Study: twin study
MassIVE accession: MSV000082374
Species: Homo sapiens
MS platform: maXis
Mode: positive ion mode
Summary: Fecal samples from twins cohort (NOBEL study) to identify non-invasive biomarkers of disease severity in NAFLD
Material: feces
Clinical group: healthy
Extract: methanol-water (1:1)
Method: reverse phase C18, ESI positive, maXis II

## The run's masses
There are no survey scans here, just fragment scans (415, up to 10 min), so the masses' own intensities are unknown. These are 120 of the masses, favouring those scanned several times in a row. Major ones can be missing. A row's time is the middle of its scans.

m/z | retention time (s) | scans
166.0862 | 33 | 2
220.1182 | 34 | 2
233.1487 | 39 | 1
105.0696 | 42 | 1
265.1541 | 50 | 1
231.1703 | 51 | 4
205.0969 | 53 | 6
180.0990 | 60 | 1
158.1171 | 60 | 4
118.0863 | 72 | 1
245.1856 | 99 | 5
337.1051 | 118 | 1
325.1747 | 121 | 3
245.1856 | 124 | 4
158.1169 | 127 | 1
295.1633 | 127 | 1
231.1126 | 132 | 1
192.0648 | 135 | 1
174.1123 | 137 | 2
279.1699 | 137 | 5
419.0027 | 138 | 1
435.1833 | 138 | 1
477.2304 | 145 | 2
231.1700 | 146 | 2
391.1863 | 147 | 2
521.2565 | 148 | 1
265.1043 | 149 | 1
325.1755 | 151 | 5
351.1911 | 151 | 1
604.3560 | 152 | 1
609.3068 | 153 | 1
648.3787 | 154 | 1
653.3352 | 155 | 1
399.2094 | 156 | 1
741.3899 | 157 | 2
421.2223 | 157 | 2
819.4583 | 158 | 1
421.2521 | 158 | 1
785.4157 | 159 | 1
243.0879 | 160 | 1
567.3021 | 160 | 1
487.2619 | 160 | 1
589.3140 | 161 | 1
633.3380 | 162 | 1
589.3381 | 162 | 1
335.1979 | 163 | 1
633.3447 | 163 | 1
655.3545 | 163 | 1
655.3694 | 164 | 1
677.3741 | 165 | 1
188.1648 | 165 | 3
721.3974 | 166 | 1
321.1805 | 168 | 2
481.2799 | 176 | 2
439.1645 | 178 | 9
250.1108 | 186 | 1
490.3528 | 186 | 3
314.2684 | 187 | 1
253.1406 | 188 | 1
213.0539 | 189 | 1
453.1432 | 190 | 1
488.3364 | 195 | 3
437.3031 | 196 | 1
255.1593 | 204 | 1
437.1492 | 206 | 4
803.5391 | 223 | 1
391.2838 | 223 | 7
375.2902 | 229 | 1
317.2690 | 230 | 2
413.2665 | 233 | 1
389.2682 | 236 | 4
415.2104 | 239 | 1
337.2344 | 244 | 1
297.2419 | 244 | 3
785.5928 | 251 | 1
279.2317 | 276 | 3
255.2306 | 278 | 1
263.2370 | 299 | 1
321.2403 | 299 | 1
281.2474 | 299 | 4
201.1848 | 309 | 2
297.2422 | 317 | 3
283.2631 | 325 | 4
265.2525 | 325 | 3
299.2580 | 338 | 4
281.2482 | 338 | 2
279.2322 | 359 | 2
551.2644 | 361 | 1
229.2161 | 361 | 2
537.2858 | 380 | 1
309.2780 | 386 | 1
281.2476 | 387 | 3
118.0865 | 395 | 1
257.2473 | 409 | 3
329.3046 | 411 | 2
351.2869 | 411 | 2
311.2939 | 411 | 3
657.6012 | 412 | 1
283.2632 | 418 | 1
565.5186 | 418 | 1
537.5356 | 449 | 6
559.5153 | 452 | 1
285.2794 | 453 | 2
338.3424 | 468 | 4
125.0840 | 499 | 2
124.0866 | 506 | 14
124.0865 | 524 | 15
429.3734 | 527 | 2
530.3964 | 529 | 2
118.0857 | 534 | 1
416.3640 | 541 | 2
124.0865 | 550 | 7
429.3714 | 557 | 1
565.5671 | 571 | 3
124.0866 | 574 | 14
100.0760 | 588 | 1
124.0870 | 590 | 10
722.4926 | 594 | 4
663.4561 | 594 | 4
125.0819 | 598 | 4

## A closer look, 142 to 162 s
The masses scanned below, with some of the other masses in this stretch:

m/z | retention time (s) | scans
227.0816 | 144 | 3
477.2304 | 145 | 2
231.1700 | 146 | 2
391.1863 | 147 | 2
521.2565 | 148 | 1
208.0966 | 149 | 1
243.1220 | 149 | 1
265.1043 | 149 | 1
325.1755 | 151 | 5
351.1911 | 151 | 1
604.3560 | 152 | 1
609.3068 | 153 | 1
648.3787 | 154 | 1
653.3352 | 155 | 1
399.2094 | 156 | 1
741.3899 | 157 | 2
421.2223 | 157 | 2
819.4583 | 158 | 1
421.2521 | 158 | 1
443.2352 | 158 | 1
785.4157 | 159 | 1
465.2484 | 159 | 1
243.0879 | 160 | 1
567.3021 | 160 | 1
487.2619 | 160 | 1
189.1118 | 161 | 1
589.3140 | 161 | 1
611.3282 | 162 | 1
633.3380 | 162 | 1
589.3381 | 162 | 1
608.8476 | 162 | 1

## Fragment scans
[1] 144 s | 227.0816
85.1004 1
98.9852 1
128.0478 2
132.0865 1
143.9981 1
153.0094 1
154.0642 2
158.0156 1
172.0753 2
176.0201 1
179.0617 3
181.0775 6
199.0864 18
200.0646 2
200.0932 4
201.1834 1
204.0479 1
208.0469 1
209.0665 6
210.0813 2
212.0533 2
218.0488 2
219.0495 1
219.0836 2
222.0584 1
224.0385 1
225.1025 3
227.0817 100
C13H11N2O2+; most likely C13H10N2O2 as [M+H]+. No structure assigned.

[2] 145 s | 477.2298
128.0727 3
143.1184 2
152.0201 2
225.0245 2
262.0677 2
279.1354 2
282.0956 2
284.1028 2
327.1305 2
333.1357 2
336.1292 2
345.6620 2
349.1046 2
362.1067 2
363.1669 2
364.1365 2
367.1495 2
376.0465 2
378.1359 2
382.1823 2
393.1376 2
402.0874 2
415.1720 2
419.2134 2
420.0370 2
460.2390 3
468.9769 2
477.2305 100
Best ion formula, uncertain: C20H38NaO11+. Another ion of the same compound would help confirm this.

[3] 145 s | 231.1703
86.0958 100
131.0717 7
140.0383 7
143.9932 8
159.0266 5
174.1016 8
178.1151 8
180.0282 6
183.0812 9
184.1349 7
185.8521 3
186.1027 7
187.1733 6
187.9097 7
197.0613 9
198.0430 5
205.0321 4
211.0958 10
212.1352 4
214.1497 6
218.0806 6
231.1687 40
[M+H]+ of C11H22N2O3; a weak lead is H-Ile-Val-OH, CCC(C)C(N)C(=O)NC(C(=O)O)C(C)C or something close to it. This scan alone may not settle the call. Estimated probability 0.54.
Chance of each structure for C11H22N2O3 [M+H]+:
- 0.47 H-Ile-Val-OH, CCC(C)C(N)C(=O)NC(C(=O)O)C(C)C
- 0.06 Leucylvaline, CC(C)CC(N)C(=O)NC(C(=O)O)C(C)C
- 0.47 not listed
Peak assignments:
- 86.0958 C5H12N+
- 231.1687 C11H23N2O3+ precursor

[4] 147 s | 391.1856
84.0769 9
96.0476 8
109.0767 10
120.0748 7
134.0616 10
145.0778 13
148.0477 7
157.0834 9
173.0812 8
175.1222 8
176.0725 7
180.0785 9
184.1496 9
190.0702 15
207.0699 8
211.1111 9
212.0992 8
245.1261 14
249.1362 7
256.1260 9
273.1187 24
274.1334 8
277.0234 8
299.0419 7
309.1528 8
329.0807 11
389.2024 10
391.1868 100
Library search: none. No formula scored well. Neutral losses: C6H10O4 to 245.1261. Low-mass fragments fit 109.0767 C6H9N2+.

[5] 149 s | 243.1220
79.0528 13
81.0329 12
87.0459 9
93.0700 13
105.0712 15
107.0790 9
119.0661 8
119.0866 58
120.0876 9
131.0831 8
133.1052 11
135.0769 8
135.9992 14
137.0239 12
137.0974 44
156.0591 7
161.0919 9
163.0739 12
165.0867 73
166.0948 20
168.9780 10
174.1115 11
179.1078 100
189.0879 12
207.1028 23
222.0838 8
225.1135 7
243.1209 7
Best ion formula, uncertain: C12H19O5+. This scan alone may not settle the call.

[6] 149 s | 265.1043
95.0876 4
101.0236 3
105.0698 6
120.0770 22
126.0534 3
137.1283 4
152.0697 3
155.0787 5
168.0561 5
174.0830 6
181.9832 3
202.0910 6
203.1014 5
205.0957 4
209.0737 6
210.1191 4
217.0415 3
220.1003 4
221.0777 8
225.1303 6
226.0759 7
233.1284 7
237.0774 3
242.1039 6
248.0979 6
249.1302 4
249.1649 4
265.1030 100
Best ion formula, uncertain: C12H18NaO5+. Another ion of the same compound would help confirm this.

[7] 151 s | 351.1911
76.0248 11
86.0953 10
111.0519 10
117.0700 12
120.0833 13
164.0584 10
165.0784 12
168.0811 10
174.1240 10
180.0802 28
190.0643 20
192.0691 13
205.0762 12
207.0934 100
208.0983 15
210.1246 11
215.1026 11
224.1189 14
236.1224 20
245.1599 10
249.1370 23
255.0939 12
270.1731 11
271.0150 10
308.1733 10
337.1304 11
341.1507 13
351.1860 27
Best ion formula, uncertain: C19H23N6O+. This scan alone may not settle the call.

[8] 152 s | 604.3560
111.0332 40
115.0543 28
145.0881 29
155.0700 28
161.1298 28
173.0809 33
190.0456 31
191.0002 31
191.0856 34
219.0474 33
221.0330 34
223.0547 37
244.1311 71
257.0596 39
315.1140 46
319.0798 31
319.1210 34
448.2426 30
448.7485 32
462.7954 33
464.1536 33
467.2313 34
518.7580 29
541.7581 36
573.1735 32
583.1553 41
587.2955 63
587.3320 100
The ion is C26H54NO14+. This scan alone may not settle the call.

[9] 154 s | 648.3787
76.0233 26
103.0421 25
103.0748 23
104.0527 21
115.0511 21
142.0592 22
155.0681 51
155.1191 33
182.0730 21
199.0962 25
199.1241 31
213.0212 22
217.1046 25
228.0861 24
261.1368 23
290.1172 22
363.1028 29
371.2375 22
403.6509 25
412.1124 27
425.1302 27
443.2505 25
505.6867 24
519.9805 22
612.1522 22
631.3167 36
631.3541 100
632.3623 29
The ion is C28H58NO15+. This scan alone may not settle the call.

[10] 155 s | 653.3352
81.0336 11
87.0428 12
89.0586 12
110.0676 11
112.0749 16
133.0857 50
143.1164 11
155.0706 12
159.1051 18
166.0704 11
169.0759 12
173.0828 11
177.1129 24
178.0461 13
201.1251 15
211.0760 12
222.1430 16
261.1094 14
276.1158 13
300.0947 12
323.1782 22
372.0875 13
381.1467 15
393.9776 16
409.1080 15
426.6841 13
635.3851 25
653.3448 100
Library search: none. No formula scored well. Low-mass fragments fit 155.0706 C8H11O3+, 133.0857 C6H13O3+, 89.0586 C4H9O2+, 87.0428 C4H7O2+, 81.0336 C5H5O+.

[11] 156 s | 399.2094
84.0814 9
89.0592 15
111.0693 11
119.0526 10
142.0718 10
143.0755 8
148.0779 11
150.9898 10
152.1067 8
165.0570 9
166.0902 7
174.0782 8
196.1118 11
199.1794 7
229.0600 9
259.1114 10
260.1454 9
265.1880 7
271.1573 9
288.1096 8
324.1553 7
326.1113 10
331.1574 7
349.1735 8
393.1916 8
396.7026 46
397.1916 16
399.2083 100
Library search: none. No formula scored well. Low-mass fragments fit 152.1067 C9H14NO+, 89.0592 C4H9O2+, 84.0814 C5H10N+.

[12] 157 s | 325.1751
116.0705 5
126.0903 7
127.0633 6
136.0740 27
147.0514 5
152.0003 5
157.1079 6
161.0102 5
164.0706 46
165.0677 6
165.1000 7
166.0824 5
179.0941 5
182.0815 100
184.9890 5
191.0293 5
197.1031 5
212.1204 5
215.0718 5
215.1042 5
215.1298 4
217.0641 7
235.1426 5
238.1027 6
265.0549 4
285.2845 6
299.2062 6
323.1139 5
Best ion formula, uncertain: C16H25N2O5+. This scan alone may not settle the call. Estimated probability 0.71.
Peak assignments:
- 116.0705 C5H10NO2+
- 126.0903 C7H12NO+
- 164.0706 C9H10NO2+
- 182.0815 C9H12NO3+
- 235.1426 C13H19N2O2+ loss of C3H6O3

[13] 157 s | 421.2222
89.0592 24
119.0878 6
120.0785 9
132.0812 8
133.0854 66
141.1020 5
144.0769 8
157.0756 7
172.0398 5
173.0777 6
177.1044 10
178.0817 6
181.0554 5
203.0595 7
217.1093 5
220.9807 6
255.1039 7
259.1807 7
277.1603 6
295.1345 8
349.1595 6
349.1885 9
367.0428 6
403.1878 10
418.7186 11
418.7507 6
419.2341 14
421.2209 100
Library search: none. No formula scored well. Low-mass fragments fit 157.0756 C10H9N2+, 132.0812 C9H10N+, 89.0592 C4H9O2+.

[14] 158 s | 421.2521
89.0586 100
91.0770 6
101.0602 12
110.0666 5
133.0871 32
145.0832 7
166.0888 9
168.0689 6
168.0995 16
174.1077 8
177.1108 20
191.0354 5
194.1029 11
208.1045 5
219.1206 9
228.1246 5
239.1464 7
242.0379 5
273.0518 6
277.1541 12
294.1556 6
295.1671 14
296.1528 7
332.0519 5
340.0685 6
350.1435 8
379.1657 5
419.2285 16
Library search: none. No formula scored well. Low-mass fragments fit 101.0602 C5H9O2+, 89.0586 C4H9O2+.

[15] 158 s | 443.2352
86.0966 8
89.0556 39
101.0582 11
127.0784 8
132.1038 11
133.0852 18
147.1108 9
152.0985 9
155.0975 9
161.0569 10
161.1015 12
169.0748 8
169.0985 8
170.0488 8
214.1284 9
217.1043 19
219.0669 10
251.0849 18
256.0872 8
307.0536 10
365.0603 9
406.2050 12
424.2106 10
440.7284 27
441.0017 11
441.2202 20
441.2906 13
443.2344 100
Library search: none. No formula scored well. Low-mass fragments fit 86.0966 C5H12N+.

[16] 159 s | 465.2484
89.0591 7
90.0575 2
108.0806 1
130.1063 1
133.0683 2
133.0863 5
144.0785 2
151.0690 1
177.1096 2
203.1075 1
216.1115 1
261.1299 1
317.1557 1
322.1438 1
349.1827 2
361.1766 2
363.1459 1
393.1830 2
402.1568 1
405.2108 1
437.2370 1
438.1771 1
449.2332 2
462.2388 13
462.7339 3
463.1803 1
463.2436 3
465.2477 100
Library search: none. No formula scored well. Low-mass fragments fit 133.0863 C6H13O3+, 108.0806 C7H10N+, 89.0591 C4H9O2+.

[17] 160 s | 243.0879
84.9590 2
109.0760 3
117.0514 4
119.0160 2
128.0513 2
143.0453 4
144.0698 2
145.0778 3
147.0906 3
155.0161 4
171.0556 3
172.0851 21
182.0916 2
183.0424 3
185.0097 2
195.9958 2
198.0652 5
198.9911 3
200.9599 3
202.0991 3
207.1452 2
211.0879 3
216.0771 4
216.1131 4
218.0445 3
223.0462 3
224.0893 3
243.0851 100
The ion is C12H11N4O2+.

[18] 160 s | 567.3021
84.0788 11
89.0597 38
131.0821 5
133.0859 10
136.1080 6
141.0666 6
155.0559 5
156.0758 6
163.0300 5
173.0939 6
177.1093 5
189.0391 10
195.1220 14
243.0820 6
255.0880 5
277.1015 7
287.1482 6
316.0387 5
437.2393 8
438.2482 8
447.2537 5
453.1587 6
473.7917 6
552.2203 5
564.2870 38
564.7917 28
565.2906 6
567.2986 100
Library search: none. No formula scored well. Low-mass fragments fit 156.0758 C6H10N3O2+, 133.0859 C6H13O3+, 89.0597 C4H9O2+.

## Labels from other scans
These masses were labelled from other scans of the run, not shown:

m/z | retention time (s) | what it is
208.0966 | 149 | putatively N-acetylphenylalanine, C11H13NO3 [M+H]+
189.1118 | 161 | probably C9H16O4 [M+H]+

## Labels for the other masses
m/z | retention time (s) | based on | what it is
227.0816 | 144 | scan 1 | probably C13H10N2O2 [M+H]+
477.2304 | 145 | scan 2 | tentatively C20H38NaO11+
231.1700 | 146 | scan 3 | tentatively H-Ile-Val-OH or an isomer, C11H22N2O3 [M+H]+
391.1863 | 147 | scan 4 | unassigned
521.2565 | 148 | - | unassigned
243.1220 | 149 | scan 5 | tentatively C12H19O5+
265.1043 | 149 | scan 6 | tentatively C12H18NaO5+
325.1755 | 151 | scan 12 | tentatively C16H25N2O5+
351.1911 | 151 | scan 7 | tentatively C19H23N6O+
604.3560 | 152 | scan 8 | probably C26H54NO14+
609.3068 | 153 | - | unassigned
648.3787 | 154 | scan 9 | probably C28H58NO15+
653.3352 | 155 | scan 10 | unassigned
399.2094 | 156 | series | likely an ethoxylated polymer, in a series with steps of C2H4O
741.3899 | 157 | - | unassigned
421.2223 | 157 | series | likely an ethoxylated polymer, in a series with steps of C2H4O
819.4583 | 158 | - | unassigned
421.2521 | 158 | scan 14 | unassigned
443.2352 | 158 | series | likely an ethoxylated polymer, in a series with steps of C2H4O
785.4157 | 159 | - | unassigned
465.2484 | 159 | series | likely an ethoxylated polymer, in a series with steps of C2H4O
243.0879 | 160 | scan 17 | probably C12H11N4O2+
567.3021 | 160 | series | likely an ethoxylated polymer, in a series with steps of C2H4O
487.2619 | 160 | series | likely an ethoxylated polymer, in a series with steps of C2H4O
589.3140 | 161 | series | likely an ethoxylated polymer, in a series with steps of C2H4O
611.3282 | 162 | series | likely an ethoxylated polymer, in a series with steps of C2H4O
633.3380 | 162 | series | likely an ethoxylated polymer, in a series with steps of C2H4O
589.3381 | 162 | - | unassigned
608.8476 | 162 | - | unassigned